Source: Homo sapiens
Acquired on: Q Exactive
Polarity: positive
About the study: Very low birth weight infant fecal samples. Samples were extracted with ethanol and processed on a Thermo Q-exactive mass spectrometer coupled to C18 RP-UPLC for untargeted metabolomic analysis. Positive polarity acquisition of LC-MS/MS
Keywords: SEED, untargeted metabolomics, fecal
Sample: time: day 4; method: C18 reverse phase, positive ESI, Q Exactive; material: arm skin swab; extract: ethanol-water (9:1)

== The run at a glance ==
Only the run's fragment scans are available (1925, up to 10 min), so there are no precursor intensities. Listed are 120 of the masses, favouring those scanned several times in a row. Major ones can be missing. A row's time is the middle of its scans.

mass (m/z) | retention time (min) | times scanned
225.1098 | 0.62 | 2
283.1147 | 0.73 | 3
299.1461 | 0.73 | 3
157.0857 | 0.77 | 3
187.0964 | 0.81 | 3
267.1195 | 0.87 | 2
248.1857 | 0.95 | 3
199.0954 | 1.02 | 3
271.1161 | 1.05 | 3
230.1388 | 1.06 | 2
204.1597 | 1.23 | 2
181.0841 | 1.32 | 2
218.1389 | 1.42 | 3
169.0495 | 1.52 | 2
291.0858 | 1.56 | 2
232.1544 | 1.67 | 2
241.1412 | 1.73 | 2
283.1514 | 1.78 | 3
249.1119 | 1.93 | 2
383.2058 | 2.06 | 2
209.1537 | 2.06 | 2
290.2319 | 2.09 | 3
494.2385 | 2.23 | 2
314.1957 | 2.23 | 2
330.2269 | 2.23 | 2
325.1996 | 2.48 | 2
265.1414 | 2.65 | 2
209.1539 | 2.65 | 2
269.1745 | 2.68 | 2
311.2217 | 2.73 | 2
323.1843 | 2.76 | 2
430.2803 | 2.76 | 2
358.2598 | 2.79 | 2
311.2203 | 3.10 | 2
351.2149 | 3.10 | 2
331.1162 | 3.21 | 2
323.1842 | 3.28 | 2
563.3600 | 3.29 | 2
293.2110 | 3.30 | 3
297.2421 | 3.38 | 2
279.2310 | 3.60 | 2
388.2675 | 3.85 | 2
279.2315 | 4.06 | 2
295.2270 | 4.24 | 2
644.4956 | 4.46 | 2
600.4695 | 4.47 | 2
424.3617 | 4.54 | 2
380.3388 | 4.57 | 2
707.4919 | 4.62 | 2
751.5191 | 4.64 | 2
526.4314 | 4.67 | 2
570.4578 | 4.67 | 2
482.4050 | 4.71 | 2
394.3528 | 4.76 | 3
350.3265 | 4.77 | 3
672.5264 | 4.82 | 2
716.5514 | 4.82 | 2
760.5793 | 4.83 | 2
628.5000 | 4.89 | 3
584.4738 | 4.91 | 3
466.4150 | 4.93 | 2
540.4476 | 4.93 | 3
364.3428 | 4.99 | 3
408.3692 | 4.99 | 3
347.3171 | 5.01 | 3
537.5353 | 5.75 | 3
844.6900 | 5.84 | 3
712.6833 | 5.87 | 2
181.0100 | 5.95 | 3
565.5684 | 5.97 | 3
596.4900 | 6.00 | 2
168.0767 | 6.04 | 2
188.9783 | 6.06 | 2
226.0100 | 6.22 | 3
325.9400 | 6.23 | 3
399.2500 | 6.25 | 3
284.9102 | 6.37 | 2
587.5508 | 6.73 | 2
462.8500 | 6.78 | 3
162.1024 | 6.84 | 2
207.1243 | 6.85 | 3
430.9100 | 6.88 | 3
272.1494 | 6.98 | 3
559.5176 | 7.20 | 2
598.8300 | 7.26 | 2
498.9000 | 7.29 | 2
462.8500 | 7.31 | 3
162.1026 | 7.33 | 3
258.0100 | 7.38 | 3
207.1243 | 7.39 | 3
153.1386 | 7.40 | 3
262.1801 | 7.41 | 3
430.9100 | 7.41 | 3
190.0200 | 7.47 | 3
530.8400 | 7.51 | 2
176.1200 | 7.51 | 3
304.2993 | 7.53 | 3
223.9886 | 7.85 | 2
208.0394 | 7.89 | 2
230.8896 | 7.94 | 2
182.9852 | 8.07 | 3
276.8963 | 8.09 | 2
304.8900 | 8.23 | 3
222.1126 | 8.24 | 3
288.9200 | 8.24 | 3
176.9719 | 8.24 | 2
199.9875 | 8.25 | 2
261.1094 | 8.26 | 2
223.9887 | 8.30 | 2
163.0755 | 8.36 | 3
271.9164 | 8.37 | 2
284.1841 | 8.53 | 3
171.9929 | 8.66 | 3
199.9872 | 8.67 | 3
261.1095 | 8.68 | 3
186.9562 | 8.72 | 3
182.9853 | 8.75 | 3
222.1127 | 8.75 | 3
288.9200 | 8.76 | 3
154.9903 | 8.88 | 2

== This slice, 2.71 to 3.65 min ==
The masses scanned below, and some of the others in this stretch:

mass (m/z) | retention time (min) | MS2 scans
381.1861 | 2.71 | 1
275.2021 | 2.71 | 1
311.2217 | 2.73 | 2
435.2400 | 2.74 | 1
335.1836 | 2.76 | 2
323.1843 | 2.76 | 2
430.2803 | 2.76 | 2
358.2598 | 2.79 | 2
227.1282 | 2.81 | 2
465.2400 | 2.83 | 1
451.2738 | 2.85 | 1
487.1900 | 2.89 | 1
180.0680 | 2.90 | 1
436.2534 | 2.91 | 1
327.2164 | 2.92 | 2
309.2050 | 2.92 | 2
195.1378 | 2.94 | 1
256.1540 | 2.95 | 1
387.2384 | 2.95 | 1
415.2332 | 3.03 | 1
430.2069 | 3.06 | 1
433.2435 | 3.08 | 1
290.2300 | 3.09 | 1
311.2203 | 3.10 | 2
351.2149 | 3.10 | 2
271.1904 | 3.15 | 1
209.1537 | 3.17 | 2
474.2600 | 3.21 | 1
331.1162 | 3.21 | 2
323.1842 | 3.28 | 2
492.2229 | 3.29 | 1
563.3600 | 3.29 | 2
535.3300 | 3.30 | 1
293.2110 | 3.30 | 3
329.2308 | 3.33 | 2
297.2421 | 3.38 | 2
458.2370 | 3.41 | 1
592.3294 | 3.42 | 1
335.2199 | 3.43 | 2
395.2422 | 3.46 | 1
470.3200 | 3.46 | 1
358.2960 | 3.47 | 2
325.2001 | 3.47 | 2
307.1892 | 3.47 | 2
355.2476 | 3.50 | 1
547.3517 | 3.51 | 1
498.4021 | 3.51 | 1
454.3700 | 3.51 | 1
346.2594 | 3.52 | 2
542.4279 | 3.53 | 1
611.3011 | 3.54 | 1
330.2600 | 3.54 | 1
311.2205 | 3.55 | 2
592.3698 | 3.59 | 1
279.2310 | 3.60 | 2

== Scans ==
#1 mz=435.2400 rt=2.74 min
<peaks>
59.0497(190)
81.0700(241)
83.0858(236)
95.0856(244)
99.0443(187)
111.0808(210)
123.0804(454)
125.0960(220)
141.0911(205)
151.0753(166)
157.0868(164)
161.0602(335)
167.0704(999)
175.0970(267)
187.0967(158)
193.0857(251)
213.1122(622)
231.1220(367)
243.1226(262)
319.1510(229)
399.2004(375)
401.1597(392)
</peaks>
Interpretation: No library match. Ranked ion formulas (unconfirmed): C24H35O7+, score 0.15. Small ions: 157.0868 C8H13O3+, 111.0808 C7H11O+, 99.0443 C5H7O2+, 95.0856 C7H11+, 83.0858 C6H11+, 81.0700 C6H9+, 59.0497 C3H7O+.

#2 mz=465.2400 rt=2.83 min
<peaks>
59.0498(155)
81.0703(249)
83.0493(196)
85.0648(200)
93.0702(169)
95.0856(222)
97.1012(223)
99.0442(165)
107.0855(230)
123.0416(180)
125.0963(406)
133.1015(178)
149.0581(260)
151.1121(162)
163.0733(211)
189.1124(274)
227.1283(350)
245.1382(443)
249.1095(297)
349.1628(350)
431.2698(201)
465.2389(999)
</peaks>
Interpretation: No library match. No confident formula. Small ions: 151.1121 C10H15O+, 133.1015 C10H13+, 107.0855 C8H11+, 97.1012 C7H13+, 95.0856 C7H11+, 93.0702 C7H9+, 81.0703 C6H9+, 59.0498 C3H7O+.

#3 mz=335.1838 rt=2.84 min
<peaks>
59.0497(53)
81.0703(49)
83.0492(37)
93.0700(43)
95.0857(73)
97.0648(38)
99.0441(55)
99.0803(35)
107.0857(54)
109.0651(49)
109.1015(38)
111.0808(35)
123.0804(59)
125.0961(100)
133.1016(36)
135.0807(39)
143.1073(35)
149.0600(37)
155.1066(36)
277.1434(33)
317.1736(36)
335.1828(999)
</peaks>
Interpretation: Ion formula probably C17H28NaO5+. A better scan would help confirm this. Estimated probability 0.83.
Peak assignments: 335.1828: precursor; 317.1736: C17H26NaO4+ loss of H2O; 155.1066: C9H15O2+ loss of C8H13NaO3; 149.0600: C9H9O2+; 143.1073: C8H15O2+ loss of C9H13NaO3; 135.0807: C9H11O+; 133.1016: C10H13+; 125.0961: C8H13O+; 123.0804: C8H11O+; 111.0808: C7H11O+; 109.1015: C8H13+; 109.0651: C7H9O+; 107.0857: C8H11+; 99.0803: C6H11O+; 99.0441: C5H7O2+; 97.0648: C6H9O+; 95.0857: C7H11+; 93.0700: C7H9+; 83.0492: C5H7O+; 81.0703: C6H9+; 59.0497: C3H7O+
Chance of each structure for C17H28O5 [M+Na]+: 6% Arteether, CCOC1OC2OC3(C)CCC4C(C)CCC(C1C)C24OO3; 4% C=CCC1(C)C2OC(C)(C)OC2OC1(C)C1COC(C)(C)O1; 90% none of these

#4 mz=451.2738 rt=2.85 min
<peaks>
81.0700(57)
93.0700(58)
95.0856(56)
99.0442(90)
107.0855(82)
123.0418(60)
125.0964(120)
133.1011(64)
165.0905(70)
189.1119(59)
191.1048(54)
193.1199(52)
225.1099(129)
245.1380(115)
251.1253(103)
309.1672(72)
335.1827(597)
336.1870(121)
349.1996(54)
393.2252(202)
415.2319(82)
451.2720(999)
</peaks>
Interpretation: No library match. No confident formula. Small ions: 133.1011 C10H13+, 125.0964 C8H13O+, 107.0855 C8H11+, 99.0442 C5H7O2+, 95.0856 C7H11+, 93.0700 C7H9+, 81.0700 C6H9+.

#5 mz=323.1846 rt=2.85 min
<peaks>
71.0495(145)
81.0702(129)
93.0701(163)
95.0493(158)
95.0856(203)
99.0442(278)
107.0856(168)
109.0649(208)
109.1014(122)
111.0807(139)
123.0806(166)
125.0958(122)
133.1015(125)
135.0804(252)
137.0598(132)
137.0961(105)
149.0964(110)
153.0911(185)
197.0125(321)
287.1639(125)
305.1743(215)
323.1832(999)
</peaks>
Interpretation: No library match. No confident formula. Mass differences fit H2O to 305.1743, 2 H2O to 287.1639. Small ions: 149.0964 C10H13O+, 133.1015 C10H13+, 111.0807 C7H11O+, 109.1014 C8H13+, 107.0856 C8H11+, 99.0442 C5H7O2+, 95.0856 C7H11+, 95.0493 C6H7O+, 93.0701 C7H9+, 81.0702 C6H9+, 71.0495 C4H7O+.

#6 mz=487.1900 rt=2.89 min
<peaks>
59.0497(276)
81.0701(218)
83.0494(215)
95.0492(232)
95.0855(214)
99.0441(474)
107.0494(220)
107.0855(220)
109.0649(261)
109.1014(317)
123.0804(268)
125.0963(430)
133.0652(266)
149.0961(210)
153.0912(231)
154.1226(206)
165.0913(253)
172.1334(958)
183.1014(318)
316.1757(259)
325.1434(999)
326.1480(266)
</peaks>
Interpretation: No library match. Ranked ion formulas (unconfirmed): C25H31N2O6S+, score 0.15. Small ions: 109.1014 C8H13+, 107.0855 C8H11+, 107.0494 C7H7O+, 95.0855 C7H11+, 83.0494 C5H7O+, 81.0701 C6H9+, 59.0497 C3H7O+.

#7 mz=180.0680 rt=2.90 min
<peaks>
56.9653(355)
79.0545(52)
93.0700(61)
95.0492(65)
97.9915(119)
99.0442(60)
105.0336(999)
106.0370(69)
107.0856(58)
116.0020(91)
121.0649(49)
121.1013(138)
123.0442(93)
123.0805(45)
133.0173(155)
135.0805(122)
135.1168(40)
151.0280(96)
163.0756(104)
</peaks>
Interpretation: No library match. No confident formula.

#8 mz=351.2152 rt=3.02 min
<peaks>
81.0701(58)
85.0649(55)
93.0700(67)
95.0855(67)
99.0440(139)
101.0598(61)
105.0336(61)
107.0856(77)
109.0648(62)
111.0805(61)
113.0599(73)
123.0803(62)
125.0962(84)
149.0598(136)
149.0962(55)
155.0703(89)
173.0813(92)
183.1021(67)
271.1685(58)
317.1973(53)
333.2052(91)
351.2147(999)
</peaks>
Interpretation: Ion formula probably C20H31O5+. A better scan would help confirm this. Estimated probability 0.83.
Peak assignments: 351.2147: precursor; 333.2052: C20H29O4+ loss of H2O; 271.1685: C18H23O2+; 183.1021: C10H15O3+ loss of C10H16O2; 173.0813: C8H13O4+ loss of C12H18O; 155.0703: C8H11O3+ loss of C12H20O2; 149.0962: C10H13O+; 149.0598: C9H9O2+; 125.0962: C8H13O+; 123.0803: C8H11O+; 113.0599: C6H9O2+; 111.0805: C7H11O+; 109.0648: C7H9O+; 107.0856: C8H11+; 105.0336: C7H5O+; 101.0598: C5H9O2+; 99.0440: C5H7O2+; 95.0855: C7H11+; 93.0700: C7H9+; 85.0649: C5H9O+; 81.0701: C6H9+

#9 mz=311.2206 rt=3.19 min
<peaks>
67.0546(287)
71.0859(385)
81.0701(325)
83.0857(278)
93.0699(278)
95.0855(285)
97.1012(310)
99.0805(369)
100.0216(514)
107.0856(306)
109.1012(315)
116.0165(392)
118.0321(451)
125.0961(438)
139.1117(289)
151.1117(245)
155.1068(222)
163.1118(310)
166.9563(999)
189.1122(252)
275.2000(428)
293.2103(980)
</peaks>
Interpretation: The ion is C18H31O4+. A better scan would help confirm this. Estimated probability 0.97.
Peak assignments: 293.2103: C18H29O3+ loss of H2O; 275.2000: C18H27O2+ loss of 2 H2O; 189.1122: C9H17O4+ loss of C9H14; 163.1118: C11H15O+ loss of C7H16O3; 155.1068: C9H15O2+ loss of C9H16O2; 151.1117: C10H15O+ loss of C8H16O3; 139.1117: C9H15O+ loss of C9H16O3; 125.0961: C8H13O+ loss of C10H18O3; 109.1012: C8H13+; 107.0856: C8H11+; 99.0805: C6H11O+; 97.1012: C7H13+; 95.0855: C7H11+; 93.0699: C7H9+; 83.0857: C6H11+; 81.0701: C6H9+; 71.0859: C5H11+; 67.0546: C5H7+

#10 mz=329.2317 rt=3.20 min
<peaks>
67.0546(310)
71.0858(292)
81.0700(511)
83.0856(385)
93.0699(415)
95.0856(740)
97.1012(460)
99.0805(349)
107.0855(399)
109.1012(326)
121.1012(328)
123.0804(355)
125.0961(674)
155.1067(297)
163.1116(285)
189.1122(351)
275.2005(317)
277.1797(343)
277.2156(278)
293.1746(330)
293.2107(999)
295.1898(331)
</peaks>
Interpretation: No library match. No confident formula. Mass differences fit 2 H2O to 293.2107, 3 H2O to 275.2005. Small ions: 121.1012 C9H13+, 109.1012 C8H13+, 107.0855 C8H11+, 97.1012 C7H13+, 95.0856 C7H11+, 93.0699 C7H9+, 83.0856 C6H11+, 81.0700 C6H9+, 71.0858 C5H11+, 67.0546 C5H7+.

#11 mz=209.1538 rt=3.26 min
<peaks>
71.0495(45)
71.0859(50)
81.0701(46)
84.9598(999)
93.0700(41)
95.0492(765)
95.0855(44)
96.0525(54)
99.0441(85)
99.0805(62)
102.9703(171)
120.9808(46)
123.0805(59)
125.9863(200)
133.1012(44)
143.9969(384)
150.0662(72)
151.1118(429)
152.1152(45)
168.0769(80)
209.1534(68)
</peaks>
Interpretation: Ion C13H21O2+, likely [M+H]+ of C13H20O2; structure open. Much of the strong signal is not assigned to this ion.

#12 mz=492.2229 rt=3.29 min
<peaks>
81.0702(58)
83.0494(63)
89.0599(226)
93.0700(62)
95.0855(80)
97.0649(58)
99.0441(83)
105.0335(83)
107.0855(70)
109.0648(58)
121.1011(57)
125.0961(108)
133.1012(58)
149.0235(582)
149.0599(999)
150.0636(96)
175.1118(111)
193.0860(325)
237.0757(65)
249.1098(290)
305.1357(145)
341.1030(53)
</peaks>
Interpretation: Ion C25H34NO9+, likely [M+NH4]+ of C25H30O9; structure open. A better scan would help confirm this. Estimated probability 0.76.
Peak assignments: 237.0757: C12H13O5+; 193.0860: C11H13O3+; 175.1118: C12H15O+; 149.0599: C9H9O2+; 149.0235: C8H5O3+; 133.1012: C10H13+; 125.0961: C8H13O+; 121.1011: C9H13+; 109.0648: C7H9O+; 107.0855: C8H11+; 105.0335: C7H5O+; 99.0441: C5H7O2+; 97.0649: C6H9O+; 95.0855: C7H11+; 93.0700: C7H9+; 89.0599: C4H9O2+; 83.0494: C5H7O+; 81.0702: C6H9+

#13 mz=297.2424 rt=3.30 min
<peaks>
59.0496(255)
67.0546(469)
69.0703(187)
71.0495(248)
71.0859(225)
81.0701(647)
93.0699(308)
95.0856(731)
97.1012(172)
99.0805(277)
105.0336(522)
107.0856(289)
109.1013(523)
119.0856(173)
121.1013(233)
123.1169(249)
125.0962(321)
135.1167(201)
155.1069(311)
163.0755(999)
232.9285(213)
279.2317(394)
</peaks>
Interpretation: The ion is C18H33O3+. Estimated probability 1.00.
Peak assignments: 279.2317: C18H31O2+ loss of H2O; 155.1069: C9H15O2+ loss of C9H18O; 135.1167: C10H15+ loss of C8H18O3; 125.0962: C8H13O+ loss of C10H20O2; 123.1169: C9H15+ loss of C9H18O3; 121.1013: C9H13+ loss of C9H20O3; 119.0856: C9H11+; 109.1013: C8H13+ loss of C10H20O3; 107.0856: C8H11+ loss of C10H22O3; 105.0336: C7H5O+; 99.0805: C6H11O+ loss of C12H22O2; 97.1012: C7H13+; 95.0856: C7H11+; 93.0699: C7H9+; 81.0701: C6H9+; 71.0859: C5H11+; 71.0495: C4H7O+; 69.0703: C5H9+; 67.0546: C5H7+; 59.0496: C3H7O+

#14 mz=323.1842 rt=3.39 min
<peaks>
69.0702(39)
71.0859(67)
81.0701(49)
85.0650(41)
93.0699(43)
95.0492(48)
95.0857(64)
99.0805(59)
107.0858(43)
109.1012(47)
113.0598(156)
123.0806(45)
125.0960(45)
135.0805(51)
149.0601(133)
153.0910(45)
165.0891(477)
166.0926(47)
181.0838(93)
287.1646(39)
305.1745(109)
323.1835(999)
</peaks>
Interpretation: Ion formula probably C18H27O5+. A better scan would help confirm this. Estimated probability 0.80.
Peak assignments: 323.1835: precursor; 305.1745: C18H25O4+ loss of H2O; 287.1646: C18H23O3+ loss of 2 H2O; 153.0910: C9H13O2+ loss of C9H14O3; 149.0601: C9H9O2+ loss of C9H18O3; 135.0805: C9H11O+ loss of C9H16O4; 125.0960: C8H13O+ loss of C10H14O4; 123.0806: C8H11O+; 113.0598: C6H9O2+; 109.1012: C8H13+; 107.0858: C8H11+; 99.0805: C6H11O+; 95.0857: C7H11+; 95.0492: C6H7O+; 93.0699: C7H9+; 85.0650: C5H9O+; 81.0701: C6H9+; 71.0859: C5H11+; 69.0702: C5H9+

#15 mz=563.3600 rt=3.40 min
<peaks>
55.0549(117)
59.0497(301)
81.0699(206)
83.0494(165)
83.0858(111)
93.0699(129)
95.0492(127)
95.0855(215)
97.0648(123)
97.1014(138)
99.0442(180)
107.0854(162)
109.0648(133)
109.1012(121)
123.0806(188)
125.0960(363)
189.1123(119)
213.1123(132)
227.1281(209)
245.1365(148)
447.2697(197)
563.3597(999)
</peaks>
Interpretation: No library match. No confident formula. Small ions: 109.1012 C8H13+, 107.0854 C8H11+, 97.1014 C7H13+, 95.0855 C7H11+, 93.0699 C7H9+, 83.0858 C6H11+, 83.0494 C5H7O+, 81.0699 C6H9+, 59.0497 C3H7O+, 55.0549 C4H7+.

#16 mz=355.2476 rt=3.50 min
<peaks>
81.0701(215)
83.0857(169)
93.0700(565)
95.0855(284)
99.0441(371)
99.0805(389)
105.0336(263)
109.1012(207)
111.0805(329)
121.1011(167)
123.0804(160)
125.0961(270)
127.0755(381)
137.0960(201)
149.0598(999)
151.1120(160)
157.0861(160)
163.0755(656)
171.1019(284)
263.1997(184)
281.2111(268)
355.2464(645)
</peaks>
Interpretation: Ion formula probably C20H35O5+. A better scan would help confirm this. Estimated probability 0.77.
Peak assignments: 355.2464: precursor; 281.2111: C17H29O3+ loss of C3H6O2; 263.1997: C17H27O2+ loss of C3H8O3; 171.1019: C9H15O3+ loss of C11H20O2; 163.0755: C10H11O2+; 157.0861: C8H13O3+ loss of C12H22O2; 151.1120: C10H15O+; 149.0598: C9H9O2+; 137.0960: C9H13O+; 127.0755: C7H11O2+; 125.0961: C8H13O+; 123.0804: C8H11O+; 121.1011: C9H13+; 111.0805: C7H11O+; 109.1012: C8H13+; 105.0336: C7H5O+; 99.0805: C6H11O+; 99.0441: C5H7O2+; 95.0855: C7H11+; 93.0700: C7H9+; 83.0857: C6H11+; 81.0701: C6H9+

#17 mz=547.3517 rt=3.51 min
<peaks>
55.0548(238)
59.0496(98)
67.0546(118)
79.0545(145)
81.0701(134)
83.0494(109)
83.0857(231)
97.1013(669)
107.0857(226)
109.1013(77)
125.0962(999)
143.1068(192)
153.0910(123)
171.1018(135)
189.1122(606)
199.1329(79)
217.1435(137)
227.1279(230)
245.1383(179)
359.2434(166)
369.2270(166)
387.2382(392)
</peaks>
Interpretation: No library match. Ranked ion formulas (unconfirmed): C27H52N2O7P+, score 0.26. Small ions: 109.1013 C8H13+, 107.0857 C8H11+, 97.1013 C7H13+, 83.0857 C6H11+, 83.0494 C5H7O+, 81.0701 C6H9+, 79.0545 C6H7+, 67.0546 C5H7+, 59.0496 C3H7O+, 55.0548 C4H7+.

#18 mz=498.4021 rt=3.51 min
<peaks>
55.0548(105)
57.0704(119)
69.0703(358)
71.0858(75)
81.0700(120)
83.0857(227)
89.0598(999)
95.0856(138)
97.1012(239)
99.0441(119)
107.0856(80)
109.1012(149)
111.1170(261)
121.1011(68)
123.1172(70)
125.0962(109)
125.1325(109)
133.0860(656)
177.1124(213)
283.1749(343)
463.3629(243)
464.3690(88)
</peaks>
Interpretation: Ion C25H56NO8+, likely [M+NH4]+ of C25H52O8; structure open. Estimated probability 0.88.
Peak assignments: 463.3629: C25H51O7+ loss of H2O + NH3; 283.1749: C12H27O7+; 177.1124: C8H17O4+; 133.0860: C6H13O3+; 125.1325: C9H17+; 125.0962: C8H13O+; 123.1172: C9H15+; 121.1011: C9H13+; 111.1170: C8H15+; 109.1012: C8H13+; 107.0856: C8H11+; 99.0441: C5H7O2+; 97.1012: C7H13+; 95.0856: C7H11+; 89.0598: C4H9O2+; 83.0857: C6H11+; 81.0700: C6H9+; 71.0858: C5H11+; 69.0703: C5H9+; 57.0704: C4H9+; 55.0548: C4H7+
Chance of each structure for C25H52O8 [M+NH4]+: 10% CCCCCCCCCCCC(O)COCCOCCOCCOCCOCCOCCO (in silico); 4% CCCCCCCCCCCOCCOCCOCCOCCOCCOCCOCCO; 86% none of these

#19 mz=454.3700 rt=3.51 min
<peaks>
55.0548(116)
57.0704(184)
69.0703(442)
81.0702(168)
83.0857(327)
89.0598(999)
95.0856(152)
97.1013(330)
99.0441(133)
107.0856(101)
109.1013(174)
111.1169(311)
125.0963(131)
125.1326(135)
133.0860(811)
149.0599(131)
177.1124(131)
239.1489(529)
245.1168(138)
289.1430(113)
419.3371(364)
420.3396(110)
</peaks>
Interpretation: Ion C23H52NO7+, likely [M+NH4]+ of C23H48O7; structure open. Estimated probability 0.84.
Peak assignments: 419.3371: C23H47O6+ loss of H2O + NH3; 239.1489: C10H23O6+; 177.1124: C8H17O4+; 149.0599: C9H9O2+; 133.0860: C6H13O3+; 125.1326: C9H17+; 125.0963: C8H13O+; 111.1169: C8H15+; 109.1013: C8H13+; 107.0856: C8H11+; 99.0441: C5H7O2+; 97.1013: C7H13+; 95.0856: C7H11+; 89.0598: C4H9O2+; 83.0857: C6H11+; 81.0702: C6H9+; 69.0703: C5H9+; 57.0704: C4H9+; 55.0548: C4H7+

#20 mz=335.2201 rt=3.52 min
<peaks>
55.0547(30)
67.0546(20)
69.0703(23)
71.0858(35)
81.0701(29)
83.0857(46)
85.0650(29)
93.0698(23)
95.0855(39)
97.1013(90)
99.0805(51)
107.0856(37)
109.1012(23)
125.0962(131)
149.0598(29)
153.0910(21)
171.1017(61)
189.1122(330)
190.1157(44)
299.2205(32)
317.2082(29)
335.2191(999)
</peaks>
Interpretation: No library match. Ranked ion formulas (unconfirmed): C20H31O4+, score 0.80; C18H32NaO4+, score 0.09. Assuming C20H31O4+: fragments: 189.1122 C9H17O4+, 171.1017 C9H15O3+, 153.0910 C9H13O2+, 149.0598 C9H9O2+, 125.0962 C8H13O+, 109.1012 C8H13+, 107.0856 C8H11+, 99.0805 C6H11O+, 97.1013 C7H13+, 95.0855 C7H11+, 93.0698 C7H9+, 85.0650 C5H9O+, 83.0857 C6H11+, 81.0701 C6H9+, 71.0858 C5H11+, 69.0703 C5H9+, 67.0546 C5H7+, 55.0547 C4H7+.

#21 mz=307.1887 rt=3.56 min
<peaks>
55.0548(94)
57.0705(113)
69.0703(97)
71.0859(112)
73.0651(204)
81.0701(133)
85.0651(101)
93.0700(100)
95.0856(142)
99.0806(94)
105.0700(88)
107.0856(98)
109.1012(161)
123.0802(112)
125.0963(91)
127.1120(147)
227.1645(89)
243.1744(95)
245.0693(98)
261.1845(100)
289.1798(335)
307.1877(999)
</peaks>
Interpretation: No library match. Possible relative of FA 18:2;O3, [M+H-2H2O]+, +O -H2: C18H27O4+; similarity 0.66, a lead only. Ranked ion formulas (unconfirmed): C18H27O4+, score 0.89. Assuming C18H27O4+: peaks explained: 289.1798 C18H25O3+, 261.1845 C17H25O2+, 243.1744 C17H23O+, 227.1645 C13H23O3+, 127.1120 C8H15O+, 125.0963 C8H13O+, 123.0802 C8H11O+, 109.1012 C8H13+, 107.0856 C8H11+, 105.0700 C8H9+, 99.0806 C6H11O+, 95.0856 C7H11+, 93.0700 C7H9+, 85.0651 C5H9O+, 81.0701 C6H9+, 73.0651 C4H9O+, 71.0859 C5H11+, 69.0703 C5H9+, 57.0705 C4H9+, 55.0548 C4H7+. Mass differences fit CH2O2 to 261.1845.

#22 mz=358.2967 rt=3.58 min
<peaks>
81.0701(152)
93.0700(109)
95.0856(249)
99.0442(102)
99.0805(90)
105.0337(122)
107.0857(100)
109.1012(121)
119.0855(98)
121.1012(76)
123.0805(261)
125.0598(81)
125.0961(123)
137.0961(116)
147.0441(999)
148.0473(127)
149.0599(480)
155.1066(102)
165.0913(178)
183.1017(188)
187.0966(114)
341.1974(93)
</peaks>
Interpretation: Ion formula probably C20H40NO4+. Estimated probability 0.67.
Peak assignments: 187.0966: C9H15O4+ loss of C11H25N; 183.1017: C10H15O3+; 165.0913: C10H13O2+; 155.1066: C9H15O2+; 149.0599: C9H9O2+; 137.0961: C9H13O+; 125.0961: C8H13O+; 125.0598: C7H9O2+; 123.0805: C8H11O+; 121.1012: C9H13+; 119.0855: C9H11+; 109.1012: C8H13+; 107.0857: C8H11+; 105.0337: C7H5O+; 99.0805: C6H11O+; 99.0442: C5H7O2+; 95.0856: C7H11+; 93.0700: C7H9+; 81.0701: C6H9+

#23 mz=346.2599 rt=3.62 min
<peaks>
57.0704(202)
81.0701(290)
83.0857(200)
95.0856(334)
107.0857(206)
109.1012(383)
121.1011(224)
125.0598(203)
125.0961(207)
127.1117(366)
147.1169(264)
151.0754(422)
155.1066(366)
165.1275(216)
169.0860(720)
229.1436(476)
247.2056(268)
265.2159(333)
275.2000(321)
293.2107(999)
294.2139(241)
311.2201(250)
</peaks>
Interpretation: Ion C18H36NO5+, likely [M+NH4]+ of C18H32O5; structure open. Estimated probability 0.78.
Peak assignments: 311.2201: C18H31O4+ loss of H2O + NH3; 293.2107: C18H29O3+ loss of 2 H2O + NH3; 275.2000: C18H27O2+; 265.2159: C17H29O2+; 247.2056: C17H27O+; 229.1436: C12H21O4+ loss of C6H15NO; 169.0860: C9H13O3+; 165.1275: C11H17O+; 155.1066: C9H15O2+ loss of C9H21NO3; 151.0754: C9H11O2+; 147.1169: C11H15+; 127.1117: C8H15O+; 125.0961: C8H13O+; 125.0598: C7H9O2+; 121.1011: C9H13+; 109.1012: C8H13+; 107.0857: C8H11+; 95.0856: C7H11+; 83.0857: C6H11+; 81.0701: C6H9+; 57.0704: C4H9+

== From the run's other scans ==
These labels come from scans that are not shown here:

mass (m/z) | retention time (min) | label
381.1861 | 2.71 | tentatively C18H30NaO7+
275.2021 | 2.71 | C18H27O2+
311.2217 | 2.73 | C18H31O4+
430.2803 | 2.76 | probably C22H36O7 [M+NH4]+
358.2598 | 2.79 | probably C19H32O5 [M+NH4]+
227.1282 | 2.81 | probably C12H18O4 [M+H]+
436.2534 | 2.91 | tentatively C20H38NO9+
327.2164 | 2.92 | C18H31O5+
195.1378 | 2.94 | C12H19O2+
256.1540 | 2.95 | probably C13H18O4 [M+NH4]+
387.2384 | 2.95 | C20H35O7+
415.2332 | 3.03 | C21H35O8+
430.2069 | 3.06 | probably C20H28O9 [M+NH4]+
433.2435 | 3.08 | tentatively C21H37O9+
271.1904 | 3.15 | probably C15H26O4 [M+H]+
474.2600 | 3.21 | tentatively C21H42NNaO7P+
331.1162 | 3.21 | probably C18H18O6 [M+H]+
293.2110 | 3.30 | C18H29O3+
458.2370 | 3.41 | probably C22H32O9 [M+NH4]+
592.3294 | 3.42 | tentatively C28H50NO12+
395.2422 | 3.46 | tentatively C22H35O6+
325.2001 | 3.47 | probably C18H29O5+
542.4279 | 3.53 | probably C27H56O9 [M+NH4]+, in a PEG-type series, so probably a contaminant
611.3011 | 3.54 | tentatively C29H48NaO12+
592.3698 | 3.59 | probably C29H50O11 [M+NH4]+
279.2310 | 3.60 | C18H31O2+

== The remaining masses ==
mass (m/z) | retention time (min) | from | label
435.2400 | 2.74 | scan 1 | unknown
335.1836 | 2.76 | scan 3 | tentatively C17H28NaO5+
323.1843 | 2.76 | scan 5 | unknown
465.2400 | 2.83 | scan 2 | unknown
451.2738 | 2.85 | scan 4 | unknown
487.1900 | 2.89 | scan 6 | unknown
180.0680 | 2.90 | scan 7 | unknown
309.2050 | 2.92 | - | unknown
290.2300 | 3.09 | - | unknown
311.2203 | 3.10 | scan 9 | probably C18H31O4+
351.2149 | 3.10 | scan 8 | tentatively C20H31O5+
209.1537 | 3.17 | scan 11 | probably C13H20O2 [M+H]+ (the spectrum may be mixed)
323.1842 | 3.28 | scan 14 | tentatively C18H27O5+
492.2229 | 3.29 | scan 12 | probably C25H30O9 [M+NH4]+
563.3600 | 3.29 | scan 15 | unknown
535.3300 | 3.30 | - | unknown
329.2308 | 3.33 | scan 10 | unknown
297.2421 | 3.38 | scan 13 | C18H33O3+
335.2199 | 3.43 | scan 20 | unknown
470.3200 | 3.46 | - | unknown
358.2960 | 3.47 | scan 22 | tentatively C20H40NO4+
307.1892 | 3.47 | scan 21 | unknown
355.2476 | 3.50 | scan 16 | tentatively C20H35O5+
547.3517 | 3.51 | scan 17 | unknown
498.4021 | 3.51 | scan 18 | probably C25H52O8 [M+NH4]+, in a PEG-type series, so probably a contaminant
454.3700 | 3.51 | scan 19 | probably C23H48O7 [M+NH4]+
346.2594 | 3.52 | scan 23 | probably C18H32O5 [M+NH4]+
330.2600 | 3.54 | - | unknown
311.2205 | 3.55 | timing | probably [M+H-H2O]+ of the molecule that gives 346.2594 (C18H32O5)

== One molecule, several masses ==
- At 3.52 min, 2 masses probably come from one molecule, C18H32O5: 346.2594 [M+NH4]+ and 311.2205 [M+H-H2O]+.